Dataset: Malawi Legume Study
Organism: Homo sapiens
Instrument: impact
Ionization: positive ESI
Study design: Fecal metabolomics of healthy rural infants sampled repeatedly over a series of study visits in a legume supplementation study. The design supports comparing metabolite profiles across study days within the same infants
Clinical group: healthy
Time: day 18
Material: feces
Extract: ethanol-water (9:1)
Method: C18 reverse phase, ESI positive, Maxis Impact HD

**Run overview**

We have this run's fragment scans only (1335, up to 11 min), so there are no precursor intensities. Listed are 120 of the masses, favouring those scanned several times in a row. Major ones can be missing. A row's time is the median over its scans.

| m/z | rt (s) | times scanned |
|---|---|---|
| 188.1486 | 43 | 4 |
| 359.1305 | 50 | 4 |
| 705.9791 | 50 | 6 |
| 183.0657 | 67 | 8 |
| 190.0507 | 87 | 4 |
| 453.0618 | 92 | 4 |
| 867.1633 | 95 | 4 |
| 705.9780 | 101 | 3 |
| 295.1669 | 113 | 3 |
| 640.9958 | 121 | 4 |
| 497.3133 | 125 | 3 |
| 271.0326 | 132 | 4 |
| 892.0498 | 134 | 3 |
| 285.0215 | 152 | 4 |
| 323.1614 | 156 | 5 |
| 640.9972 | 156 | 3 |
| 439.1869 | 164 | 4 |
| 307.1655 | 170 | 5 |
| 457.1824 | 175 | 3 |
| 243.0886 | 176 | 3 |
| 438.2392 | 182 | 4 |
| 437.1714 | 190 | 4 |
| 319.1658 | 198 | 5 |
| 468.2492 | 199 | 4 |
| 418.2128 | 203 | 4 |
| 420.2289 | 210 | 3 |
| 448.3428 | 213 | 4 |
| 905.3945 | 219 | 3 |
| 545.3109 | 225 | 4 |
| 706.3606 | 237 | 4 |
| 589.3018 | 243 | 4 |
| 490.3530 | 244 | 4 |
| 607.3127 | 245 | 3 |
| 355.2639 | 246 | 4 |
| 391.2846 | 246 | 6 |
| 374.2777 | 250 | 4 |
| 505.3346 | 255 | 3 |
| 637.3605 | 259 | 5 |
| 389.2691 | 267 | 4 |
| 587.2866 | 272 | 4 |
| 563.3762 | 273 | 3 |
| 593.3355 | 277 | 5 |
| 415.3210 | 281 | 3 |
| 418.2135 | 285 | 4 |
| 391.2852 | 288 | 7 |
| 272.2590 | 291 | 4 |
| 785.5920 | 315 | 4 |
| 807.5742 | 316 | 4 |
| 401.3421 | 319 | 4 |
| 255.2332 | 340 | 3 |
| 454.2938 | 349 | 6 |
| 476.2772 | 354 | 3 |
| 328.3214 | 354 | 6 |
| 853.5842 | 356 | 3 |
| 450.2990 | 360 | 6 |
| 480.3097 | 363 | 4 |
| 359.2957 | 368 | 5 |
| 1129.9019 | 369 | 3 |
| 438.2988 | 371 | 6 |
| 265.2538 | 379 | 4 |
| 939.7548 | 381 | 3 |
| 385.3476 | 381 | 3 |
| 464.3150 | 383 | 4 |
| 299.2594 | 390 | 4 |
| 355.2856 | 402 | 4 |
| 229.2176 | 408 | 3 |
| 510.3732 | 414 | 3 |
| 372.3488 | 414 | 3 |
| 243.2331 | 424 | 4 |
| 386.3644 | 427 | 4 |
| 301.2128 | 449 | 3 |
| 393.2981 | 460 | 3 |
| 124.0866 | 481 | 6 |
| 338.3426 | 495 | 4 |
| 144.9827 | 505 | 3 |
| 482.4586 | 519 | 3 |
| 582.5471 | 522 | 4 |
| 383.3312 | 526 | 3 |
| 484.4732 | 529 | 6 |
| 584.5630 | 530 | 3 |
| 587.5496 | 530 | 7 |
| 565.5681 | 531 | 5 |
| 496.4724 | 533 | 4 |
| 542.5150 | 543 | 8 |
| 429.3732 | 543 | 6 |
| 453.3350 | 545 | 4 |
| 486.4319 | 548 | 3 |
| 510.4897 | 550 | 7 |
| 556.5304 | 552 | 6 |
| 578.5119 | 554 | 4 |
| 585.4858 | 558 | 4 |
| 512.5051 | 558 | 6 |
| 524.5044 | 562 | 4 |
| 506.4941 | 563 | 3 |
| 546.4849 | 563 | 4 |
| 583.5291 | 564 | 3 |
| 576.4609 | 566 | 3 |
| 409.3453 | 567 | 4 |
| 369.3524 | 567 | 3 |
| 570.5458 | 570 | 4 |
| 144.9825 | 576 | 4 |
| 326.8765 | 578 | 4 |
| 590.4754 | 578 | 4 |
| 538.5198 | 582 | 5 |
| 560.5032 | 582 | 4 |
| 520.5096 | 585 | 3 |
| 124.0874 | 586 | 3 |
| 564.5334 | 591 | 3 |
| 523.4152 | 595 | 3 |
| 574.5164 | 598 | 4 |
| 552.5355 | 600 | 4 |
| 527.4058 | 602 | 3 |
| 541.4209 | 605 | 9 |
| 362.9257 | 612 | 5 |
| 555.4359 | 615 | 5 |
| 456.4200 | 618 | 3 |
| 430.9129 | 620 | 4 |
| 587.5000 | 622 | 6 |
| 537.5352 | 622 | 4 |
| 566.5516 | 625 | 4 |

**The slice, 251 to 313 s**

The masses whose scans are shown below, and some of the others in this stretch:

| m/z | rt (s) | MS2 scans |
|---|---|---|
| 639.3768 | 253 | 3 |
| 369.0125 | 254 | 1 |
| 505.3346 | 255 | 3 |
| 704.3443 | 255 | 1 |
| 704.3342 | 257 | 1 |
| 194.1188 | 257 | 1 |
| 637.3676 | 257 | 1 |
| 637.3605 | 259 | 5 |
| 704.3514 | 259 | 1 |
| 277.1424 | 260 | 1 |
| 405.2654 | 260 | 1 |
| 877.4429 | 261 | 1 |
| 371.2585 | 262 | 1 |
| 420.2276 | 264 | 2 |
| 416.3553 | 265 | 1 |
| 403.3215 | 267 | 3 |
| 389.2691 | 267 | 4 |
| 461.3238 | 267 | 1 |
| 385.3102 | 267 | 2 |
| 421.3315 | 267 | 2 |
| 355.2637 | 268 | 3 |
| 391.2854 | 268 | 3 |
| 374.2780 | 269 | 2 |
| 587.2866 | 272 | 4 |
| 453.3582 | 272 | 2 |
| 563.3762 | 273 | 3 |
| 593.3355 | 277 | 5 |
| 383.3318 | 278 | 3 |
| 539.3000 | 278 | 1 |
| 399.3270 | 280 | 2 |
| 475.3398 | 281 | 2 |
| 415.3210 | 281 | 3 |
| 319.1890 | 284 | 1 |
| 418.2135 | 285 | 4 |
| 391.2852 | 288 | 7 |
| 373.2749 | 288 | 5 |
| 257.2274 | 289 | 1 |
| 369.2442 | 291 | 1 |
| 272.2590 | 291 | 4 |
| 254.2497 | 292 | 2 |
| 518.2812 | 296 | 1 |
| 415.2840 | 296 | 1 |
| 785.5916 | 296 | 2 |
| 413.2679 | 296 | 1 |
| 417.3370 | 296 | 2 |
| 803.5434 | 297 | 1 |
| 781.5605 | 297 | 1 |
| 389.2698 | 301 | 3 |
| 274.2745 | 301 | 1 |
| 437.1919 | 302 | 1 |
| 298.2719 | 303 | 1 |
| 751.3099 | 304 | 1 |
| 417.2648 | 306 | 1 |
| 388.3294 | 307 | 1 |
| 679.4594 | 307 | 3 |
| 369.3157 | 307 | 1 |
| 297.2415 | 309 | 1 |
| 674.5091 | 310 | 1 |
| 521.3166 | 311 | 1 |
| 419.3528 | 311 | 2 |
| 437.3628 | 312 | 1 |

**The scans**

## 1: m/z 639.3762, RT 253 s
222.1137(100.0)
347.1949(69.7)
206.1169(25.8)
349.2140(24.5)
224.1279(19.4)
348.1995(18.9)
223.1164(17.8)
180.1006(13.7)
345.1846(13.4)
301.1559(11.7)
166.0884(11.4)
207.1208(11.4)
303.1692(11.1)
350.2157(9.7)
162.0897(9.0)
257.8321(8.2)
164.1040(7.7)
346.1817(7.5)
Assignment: Ion formula probably C35H51N4O7+.
Annotated peaks:
  164.1040 = C5H14N3O3+
  206.1169 = C12H16NO2+
  222.1137 = C12H16NO3+
  224.1279 = C12H18NO3+
  346.1817 = C23H24NO2+

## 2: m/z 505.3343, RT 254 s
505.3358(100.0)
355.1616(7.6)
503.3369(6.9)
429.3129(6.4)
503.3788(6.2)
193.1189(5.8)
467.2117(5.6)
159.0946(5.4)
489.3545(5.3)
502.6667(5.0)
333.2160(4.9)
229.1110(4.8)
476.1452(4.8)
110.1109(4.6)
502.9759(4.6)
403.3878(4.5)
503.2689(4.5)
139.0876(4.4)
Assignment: Ion formula probably C24H50NaO9+. Another ion of the same compound would help confirm this.

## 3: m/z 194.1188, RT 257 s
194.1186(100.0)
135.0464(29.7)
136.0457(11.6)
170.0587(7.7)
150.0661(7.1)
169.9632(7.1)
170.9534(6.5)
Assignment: Ion formula C11H16NO2+; adduct and structure open. A better scan would help confirm this.

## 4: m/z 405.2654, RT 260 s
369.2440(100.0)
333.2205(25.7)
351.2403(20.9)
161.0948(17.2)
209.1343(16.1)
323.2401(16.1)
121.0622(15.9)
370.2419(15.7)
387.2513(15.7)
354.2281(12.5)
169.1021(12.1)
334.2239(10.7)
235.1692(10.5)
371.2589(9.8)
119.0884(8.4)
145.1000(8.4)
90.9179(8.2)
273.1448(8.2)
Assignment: Ion C24H37O5+, likely [M+H]+ of C24H36O5; structure open. Likely class: Steroids and steroid derivatives.
Chance of each structure for C24H36O5 [M+H]+:
  7alpha,12alpha-dihydroxy-3-oxochol-4-en-24-oate, CC(CCC(=O)O)C1CCC2C3C(O)CC4=CC(=O)CCC4(C)C3CC(O)C12C (0.22)
  3alpha,12alpha-Dihydroxy-6-oxo-5beta-chol-7-en-24-oic Acid, CC(CCC(=O)O)C1CCC2C3=CC(=O)C4CC(O)CCC4(C)C3CC(O)C21C (0.08)
  6beta,12alpha-Dihydroxy-3-oxochol-4-en-24-oic Acid, CC(CCC(=O)O)C1CCC2C3CC(O)C4=CC(=O)CCC4(C)C3CC(O)C12C (0.06)
  7beta-hydroxy-3,12-dioxo-5beta-cholan-24-oate, CC(CCC(=O)O)C1CCC2C3C(O)CC4CC(=O)CCC4(C)C3CC(=O)C12C (0.06)
  not listed (0.58)
Annotated peaks:
  145.1000 = C11H13+
  161.0948 = C11H13O+
  169.1021 = C13H13+
  209.1343 = C16H17+
  235.1692 = C15H23O2+
  323.2401 = C23H31O+
  333.2205 = C24H29O+
  369.2440 = C24H33O3+ (2 H2O lost)
  387.2513 = C24H35O4+ (H2O lost)

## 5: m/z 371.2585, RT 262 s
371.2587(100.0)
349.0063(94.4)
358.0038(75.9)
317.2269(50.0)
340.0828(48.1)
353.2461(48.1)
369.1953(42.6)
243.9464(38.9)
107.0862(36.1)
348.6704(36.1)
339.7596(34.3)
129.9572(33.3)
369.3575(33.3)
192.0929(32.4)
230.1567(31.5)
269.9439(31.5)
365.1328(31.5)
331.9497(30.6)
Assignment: Ion formula C24H35O3+; adduct and structure open. A better scan would help confirm this. Much of the strong signal is not assigned to this ion.

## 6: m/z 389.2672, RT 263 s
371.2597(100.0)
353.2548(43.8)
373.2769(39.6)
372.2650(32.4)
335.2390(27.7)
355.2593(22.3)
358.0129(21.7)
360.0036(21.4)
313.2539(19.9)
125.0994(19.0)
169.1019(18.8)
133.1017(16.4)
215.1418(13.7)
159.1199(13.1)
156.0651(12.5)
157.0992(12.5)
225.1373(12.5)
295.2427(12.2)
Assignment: Ion formula C24H37O4+; adduct and structure open. A better scan would help confirm this.

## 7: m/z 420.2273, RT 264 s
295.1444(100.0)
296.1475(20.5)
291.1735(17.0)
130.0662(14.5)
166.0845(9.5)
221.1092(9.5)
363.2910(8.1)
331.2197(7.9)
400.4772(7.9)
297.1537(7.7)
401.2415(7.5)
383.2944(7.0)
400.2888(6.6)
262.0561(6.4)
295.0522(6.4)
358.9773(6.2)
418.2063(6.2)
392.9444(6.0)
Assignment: Ion formula probably C25H30N3O3+. A better scan would help confirm this.
Annotated peaks:
  130.0662 = C9H8N+
  221.1092 = C15H13N2+
  295.1444 = C18H19N2O2+
  331.2197 = C23H27N2+ (C2H3NO3 lost)

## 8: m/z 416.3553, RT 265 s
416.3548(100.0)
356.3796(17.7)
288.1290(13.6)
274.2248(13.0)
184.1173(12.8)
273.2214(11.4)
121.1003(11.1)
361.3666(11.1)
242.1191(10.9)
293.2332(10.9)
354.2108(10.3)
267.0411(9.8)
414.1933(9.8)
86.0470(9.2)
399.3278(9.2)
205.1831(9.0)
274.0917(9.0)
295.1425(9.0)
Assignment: Ion formula C27H46NO2+; adduct and structure open. A better scan would help confirm this.

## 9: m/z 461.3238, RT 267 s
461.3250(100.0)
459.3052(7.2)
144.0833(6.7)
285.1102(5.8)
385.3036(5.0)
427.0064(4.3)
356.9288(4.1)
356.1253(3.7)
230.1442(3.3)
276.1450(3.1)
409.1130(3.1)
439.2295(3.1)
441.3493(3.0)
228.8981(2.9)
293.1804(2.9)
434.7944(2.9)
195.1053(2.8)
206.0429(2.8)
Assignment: Ion formula probably C28H45O5+. A better scan would help confirm this.

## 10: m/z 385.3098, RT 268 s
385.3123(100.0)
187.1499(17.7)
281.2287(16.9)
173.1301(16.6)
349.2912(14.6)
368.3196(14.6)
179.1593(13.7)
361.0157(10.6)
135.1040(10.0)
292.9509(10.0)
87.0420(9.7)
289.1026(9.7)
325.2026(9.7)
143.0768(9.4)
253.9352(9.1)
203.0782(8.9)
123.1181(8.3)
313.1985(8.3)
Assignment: Ion formula probably C26H41O2+. A better scan would help confirm this.

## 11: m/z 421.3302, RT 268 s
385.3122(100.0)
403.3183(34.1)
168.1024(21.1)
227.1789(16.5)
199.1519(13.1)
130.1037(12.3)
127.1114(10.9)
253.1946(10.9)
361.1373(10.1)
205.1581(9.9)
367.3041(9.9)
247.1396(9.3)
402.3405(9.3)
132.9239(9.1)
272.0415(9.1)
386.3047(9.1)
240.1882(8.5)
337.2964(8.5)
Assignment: Ion formula probably C26H45O4+.
Chance of each structure for C26H44O4 [M+H]+:
  Obeticholic acid, CCC1C(O)C2C3CCC(C(C)CCC(=O)O)C3(C)CCC2C2(C)CCC(O)CC12 (0.21)
  COC(=O)CCC(C)C1CCC2C3C(CCC12C)C1(C)CCC(O)CC1CC3(C)O (0.07)
  CCC1(O)CC2CC(O)CCC2(C)C2CCC3(C)C(C(C)CCC(=O)O)CCC3C21 (0.04)
  not listed (0.68)
Annotated peaks:
  127.1114 = C8H15O+
  205.1581 = C14H21O+
  227.1789 = C17H23+
  367.3041 = C26H39O+ (3 H2O lost)
  385.3122 = C26H41O2+ (2 H2O lost)
  403.3183 = C26H43O3+ (H2O lost)

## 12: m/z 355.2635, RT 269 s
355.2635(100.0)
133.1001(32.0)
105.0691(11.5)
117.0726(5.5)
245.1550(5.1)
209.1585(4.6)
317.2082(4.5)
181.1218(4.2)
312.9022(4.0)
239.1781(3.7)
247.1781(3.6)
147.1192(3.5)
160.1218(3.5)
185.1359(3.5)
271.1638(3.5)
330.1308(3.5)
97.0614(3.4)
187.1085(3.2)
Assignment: Ion formula probably C24H35O2+.
Annotated peaks:
  105.0691 = C8H9+
  133.1001 = C10H13+
  181.1218 = C11H17O2+
  239.1781 = C18H23+
  245.1550 = C16H21O2+
  355.2635 = precursor

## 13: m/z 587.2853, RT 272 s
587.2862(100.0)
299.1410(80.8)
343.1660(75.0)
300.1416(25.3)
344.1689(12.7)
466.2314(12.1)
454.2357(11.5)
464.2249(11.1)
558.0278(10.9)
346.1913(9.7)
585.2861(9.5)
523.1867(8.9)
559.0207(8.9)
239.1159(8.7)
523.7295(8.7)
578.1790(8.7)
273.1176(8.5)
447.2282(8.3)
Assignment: Ion formula probably C33H39N4O6+. A better scan would help confirm this.
Annotated peaks:
  273.1176 = C10H17N4O5+
  346.1913 = C22H24N3O+
  464.2249 = C31H30NO3+
  466.2314 = C26H32N3O5+
  587.2862 = precursor

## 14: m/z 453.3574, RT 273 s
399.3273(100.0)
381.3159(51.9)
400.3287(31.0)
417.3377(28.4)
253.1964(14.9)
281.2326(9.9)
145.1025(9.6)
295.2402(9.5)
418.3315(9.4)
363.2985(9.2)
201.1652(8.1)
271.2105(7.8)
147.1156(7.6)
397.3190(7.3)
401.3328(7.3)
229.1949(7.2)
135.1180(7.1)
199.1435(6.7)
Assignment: [M+H]+ of C27H48O5; a weak lead is 5beta-cholestane-3alpha,7alpha,12alpha,24,26-pentol, CC(CO)C(O)CCC(C)C1CCC2C3C(O)CC4CC(O)CCC4(C)C3CC(O)C12C or something close to it.
Annotated peaks:
  135.1180 = C10H15+
  145.1025 = C11H13+
  147.1156 = C11H15+
  201.1652 = C15H21+
  229.1949 = C17H25+
  381.3159 = C27H41O+
  399.3273 = C27H43O2+ (3 H2O lost)
  417.3377 = C27H45O3+ (2 H2O lost)

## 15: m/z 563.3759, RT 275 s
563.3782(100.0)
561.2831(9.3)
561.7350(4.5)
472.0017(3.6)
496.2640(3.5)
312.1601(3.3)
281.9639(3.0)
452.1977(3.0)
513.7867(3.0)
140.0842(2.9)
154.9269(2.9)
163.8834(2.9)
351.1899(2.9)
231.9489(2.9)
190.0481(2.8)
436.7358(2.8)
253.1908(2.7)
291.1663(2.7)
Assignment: Ion formula probably C27H56NaO10+. Another ion of the same compound would help confirm this.

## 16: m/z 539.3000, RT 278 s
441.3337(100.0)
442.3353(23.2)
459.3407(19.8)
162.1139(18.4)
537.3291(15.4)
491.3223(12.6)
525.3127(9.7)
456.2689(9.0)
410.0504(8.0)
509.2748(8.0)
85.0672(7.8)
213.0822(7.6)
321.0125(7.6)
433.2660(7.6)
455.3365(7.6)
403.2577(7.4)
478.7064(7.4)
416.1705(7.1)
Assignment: Ion formula probably C27H48NaO7S+. A better scan would help confirm this.
Annotated peaks:
  433.2660 = C22H41O6S+
  441.3337 = C27H46NaO3+ (H2O4S lost)
  459.3407 = C27H48NaO4+ (SO3 lost)

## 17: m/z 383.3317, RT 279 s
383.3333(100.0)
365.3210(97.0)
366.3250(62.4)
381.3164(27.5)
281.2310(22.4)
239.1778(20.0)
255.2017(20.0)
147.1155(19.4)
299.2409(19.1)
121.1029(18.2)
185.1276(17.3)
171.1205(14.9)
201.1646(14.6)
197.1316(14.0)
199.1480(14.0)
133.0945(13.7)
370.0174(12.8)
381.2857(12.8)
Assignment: Ion formula probably C27H43O+.

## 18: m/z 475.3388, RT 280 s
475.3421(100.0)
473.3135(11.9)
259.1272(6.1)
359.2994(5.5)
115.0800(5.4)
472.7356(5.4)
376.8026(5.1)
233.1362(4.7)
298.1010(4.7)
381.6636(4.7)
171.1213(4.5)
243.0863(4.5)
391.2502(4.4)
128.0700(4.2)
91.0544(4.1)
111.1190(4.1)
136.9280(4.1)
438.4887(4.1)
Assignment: Ion formula probably C29H47O5+. A better scan would help confirm this.

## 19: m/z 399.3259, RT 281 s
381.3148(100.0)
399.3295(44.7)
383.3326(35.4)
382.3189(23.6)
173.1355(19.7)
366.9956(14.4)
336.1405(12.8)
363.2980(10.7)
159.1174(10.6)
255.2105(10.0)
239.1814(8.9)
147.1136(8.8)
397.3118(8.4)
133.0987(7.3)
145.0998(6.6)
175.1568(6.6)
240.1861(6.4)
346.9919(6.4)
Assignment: Ion formula C27H43O2+; adduct and structure open.

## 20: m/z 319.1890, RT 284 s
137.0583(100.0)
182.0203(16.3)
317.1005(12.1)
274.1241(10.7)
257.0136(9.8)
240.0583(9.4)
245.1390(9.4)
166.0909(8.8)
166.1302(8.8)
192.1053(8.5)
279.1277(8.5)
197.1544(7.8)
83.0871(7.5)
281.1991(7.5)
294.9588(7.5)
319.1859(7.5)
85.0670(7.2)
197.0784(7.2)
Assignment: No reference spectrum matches. No formula scored well. By mass alone: 83.0871 C6H11+.

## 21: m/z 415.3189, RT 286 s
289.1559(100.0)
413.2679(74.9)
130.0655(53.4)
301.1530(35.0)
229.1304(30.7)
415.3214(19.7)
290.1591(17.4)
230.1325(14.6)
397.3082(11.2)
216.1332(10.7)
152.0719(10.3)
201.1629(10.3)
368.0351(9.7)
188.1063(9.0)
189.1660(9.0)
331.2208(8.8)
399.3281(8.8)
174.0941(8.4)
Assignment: Ion formula probably C27H43O3+. A better scan would help confirm this. Much of the strong signal is not assigned to this ion.

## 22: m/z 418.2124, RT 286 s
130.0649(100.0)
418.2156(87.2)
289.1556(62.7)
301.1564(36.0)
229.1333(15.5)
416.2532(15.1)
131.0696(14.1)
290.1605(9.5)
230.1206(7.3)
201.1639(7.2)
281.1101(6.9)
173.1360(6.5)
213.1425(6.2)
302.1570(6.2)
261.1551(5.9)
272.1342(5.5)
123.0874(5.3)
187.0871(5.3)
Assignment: Ion C25H28N3O3+, likely [M+H]+ of C25H27N3O3; structure open.
Annotated peaks:
  130.0649 = C9H8N+
  187.0871 = C11H11N2O+
  201.1639 = C15H21+
  229.1333 = C14H17N2O+
  289.1556 = C16H21N2O3+
  418.2156 = precursor

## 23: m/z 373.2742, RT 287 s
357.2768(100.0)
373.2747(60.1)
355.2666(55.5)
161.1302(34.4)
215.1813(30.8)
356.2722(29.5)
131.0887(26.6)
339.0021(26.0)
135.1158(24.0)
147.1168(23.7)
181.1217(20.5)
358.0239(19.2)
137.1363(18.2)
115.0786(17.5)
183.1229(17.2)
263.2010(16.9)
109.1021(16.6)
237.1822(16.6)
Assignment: Ion formula probably C24H37O3+.

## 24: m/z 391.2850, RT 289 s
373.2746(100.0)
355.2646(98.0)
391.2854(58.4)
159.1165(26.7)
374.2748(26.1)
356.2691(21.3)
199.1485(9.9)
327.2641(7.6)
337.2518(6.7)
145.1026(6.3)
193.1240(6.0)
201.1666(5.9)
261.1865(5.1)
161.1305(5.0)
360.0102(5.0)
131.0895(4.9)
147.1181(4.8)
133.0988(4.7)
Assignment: Ion formula C24H39O4+; adduct and structure open.
Chance of each structure:
  3beta-Hydroxy-11-oxo-5beta-cholan-24-oic Acid, CC(CCC(=O)O)C1CCC2C3CCC4CC(O)CCC4(C)C3C(=O)CC12C as [M+H]+ (0.06)
  cholic acid, CC(CCC(=O)O)C1CCC2C3C(O)CC4CC(O)CCC4(C)C3CC(O)C12C as [M+H-H2O]+ (0.04)
  3a,7k-chenodeoxy-cholic-acid, CC(CCC(=O)O)C1CCC2C3C(=O)CC4CC(O)CCC4(C)C3CCC12C as [M+H]+ (0.04)
  not listed (0.86)
Annotated peaks:
  145.1026 = C11H13+
  147.1181 = C11H15+
  159.1165 = C12H15+
  193.1240 = C12H17O2+
  199.1485 = C15H19+
  261.1865 = C17H25O2+
  337.2518 = C24H33O+ (3 H2O lost)
  355.2646 = C24H35O2+ (2 H2O lost)
  373.2746 = C24H37O3+ (H2O lost)
  391.2854 = precursor

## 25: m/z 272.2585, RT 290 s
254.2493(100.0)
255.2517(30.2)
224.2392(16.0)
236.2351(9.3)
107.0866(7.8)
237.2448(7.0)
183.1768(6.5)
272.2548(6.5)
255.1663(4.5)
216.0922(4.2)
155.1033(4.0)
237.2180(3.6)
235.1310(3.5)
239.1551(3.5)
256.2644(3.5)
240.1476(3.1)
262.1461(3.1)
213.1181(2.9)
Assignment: Ion C16H34NO2+, likely [M+H]+ of C16H33NO2; structure open. A better scan would help confirm this.
Annotated peaks:
  107.0866 = C8H11+
  224.2392 = C15H30N+ (CH4O2 lost)
  236.2351 = C16H30N+ (2 H2O lost)
  254.2493 = C16H32NO+ (H2O lost)

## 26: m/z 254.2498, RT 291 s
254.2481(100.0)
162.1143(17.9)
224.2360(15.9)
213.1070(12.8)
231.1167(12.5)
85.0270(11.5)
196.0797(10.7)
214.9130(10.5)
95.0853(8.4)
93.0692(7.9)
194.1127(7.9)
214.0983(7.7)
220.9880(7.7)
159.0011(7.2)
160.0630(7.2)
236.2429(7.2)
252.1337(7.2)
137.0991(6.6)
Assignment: Ion formula probably C16H32NO+. A better scan would help confirm this.

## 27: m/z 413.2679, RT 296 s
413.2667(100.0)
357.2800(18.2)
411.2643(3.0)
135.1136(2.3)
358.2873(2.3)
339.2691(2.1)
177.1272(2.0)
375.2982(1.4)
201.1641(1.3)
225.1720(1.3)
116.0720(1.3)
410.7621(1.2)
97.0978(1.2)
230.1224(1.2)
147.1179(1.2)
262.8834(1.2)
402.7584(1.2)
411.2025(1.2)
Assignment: [M+Na]+ of C24H38O4; a weak lead is 3a,7k-chenodeoxy-cholic-acid, CC(CCC(=O)O)C1CCC2C3C(=O)CC4CC(O)CCC4(C)C3CCC12C or something close to it. Another ion of the same compound would help confirm this.
Annotated peaks:
  147.1179 = C11H15+
  177.1272 = C12H17O+
  201.1641 = C15H21+

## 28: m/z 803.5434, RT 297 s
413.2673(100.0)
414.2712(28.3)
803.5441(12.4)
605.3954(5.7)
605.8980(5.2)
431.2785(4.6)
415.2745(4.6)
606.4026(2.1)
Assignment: Elutes with scan 27, and the two masses fit one molecule, C24H38O4, as [M+Na]+ there and [2M+Na]+ here. The ion is then C48H76NaO8+.

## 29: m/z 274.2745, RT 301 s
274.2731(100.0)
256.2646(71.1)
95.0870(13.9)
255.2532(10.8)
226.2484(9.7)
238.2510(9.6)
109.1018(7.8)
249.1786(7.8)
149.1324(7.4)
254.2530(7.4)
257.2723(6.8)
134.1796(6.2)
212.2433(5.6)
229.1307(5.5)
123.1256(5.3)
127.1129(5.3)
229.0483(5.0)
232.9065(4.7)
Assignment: Ion formula C16H36NO2+; adduct and structure open.
Annotated peaks:
  95.0870 = C7H11+
  109.1018 = C8H13+
  127.1129 = C8H15O+
  149.1324 = C11H17+
  238.2510 = C16H32N+ (2 H2O lost)
  256.2646 = C16H34NO+ (H2O lost)
  274.2731 = precursor

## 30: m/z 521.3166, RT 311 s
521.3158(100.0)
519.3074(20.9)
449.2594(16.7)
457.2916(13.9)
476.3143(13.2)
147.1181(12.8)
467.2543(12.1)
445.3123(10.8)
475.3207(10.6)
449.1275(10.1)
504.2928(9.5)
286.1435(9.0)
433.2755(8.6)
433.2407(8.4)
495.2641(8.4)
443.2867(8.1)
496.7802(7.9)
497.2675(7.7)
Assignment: Ion formula probably C29H45O8+. A better scan would help confirm this.

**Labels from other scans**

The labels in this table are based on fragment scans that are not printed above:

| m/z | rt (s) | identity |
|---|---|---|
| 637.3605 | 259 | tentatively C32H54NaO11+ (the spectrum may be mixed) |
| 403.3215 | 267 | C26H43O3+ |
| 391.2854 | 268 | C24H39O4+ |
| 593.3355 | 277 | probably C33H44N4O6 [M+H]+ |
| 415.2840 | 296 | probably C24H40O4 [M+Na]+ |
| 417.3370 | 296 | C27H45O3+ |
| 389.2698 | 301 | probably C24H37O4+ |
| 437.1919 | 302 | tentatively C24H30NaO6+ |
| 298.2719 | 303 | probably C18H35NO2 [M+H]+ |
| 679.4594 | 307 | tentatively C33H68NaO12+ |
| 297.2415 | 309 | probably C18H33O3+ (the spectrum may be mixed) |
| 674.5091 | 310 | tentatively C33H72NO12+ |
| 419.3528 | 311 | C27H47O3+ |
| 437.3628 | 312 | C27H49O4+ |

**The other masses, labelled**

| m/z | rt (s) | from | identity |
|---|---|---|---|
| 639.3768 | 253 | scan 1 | tentatively C35H51N4O7+ |
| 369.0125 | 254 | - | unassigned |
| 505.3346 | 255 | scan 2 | tentatively C24H50NaO9+ |
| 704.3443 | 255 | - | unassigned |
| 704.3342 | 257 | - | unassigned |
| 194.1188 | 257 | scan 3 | probably C11H16NO2+ |
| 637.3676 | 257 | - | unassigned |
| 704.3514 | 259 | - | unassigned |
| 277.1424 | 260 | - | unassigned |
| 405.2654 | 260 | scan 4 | probably C24H36O5 [M+H]+ |
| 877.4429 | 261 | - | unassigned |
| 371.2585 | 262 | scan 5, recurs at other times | probably C24H35O3+ (the spectrum may be mixed) (perhaps background, or a peak's tail) |
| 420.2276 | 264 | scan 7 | tentatively C25H30N3O3+ |
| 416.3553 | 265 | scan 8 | probably C27H46NO2+ |
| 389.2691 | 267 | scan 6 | probably C24H37O4+ |
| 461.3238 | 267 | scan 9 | tentatively C28H45O5+ |
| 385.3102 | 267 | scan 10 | tentatively C26H41O2+ |
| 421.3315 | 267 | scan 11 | tentatively C26H45O4+ |
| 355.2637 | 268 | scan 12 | tentatively C24H35O2+ |
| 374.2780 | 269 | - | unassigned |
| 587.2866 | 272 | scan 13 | tentatively C33H39N4O6+ |
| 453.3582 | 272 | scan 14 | tentatively 5beta-cholestane-3alpha,7alpha,12alpha,24,26-pentol or an isomer, C27H48O5 [M+H]+ |
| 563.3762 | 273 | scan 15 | tentatively C27H56NaO10+ |
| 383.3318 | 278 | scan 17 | tentatively C27H43O+ |
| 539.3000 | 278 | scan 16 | tentatively C27H48NaO7S+ |
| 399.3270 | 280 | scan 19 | probably C27H43O2+ |
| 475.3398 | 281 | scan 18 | tentatively C29H47O5+ |
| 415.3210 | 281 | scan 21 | tentatively C27H43O3+ (the spectrum may be mixed) |
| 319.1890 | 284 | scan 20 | unassigned |
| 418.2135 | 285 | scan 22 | probably C25H27N3O3 [M+H]+ |
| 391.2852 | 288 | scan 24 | C24H39O4+ |
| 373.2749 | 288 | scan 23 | tentatively C24H37O3+ |
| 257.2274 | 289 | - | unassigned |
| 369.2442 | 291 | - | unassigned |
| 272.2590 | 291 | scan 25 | probably C16H33NO2 [M+H]+ |
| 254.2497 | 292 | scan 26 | tentatively C16H32NO+ |
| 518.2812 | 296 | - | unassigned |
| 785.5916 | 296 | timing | probably [2M+H]+ of the molecule that gives 415.2840 (C24H40O4) |
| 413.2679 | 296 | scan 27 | tentatively 3a,7k-chenodeoxy-cholic-acid or an isomer, C24H38O4 [M+Na]+ |
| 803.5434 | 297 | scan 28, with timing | probably [2M+Na]+ of the molecule that gives 413.2679 (tentatively 3a,7k-chenodeoxy-cholic-acid or an isomer) |
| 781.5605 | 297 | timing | probably [2M+H]+ of the molecule that gives 413.2679 (tentatively 3a,7k-chenodeoxy-cholic-acid or an isomer) |
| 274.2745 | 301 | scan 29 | C16H36NO2+ |
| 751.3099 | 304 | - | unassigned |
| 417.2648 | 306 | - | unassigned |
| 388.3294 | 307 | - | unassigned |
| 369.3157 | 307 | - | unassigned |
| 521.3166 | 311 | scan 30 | tentatively C29H45O8+ |

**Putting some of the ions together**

- At 296 s, 2 masses probably come from one molecule, C24H40O4: 415.2840 [M+Na]+ and 785.5916 [2M+H]+.
- At 296 s, 3 masses probably come from one molecule, tentatively 3a,7k-chenodeoxy-cholic-acid or an isomer (C24H38O4): 413.2679 [M+Na]+, 781.5605 [2M+H]+ and 803.5434 [2M+Na]+.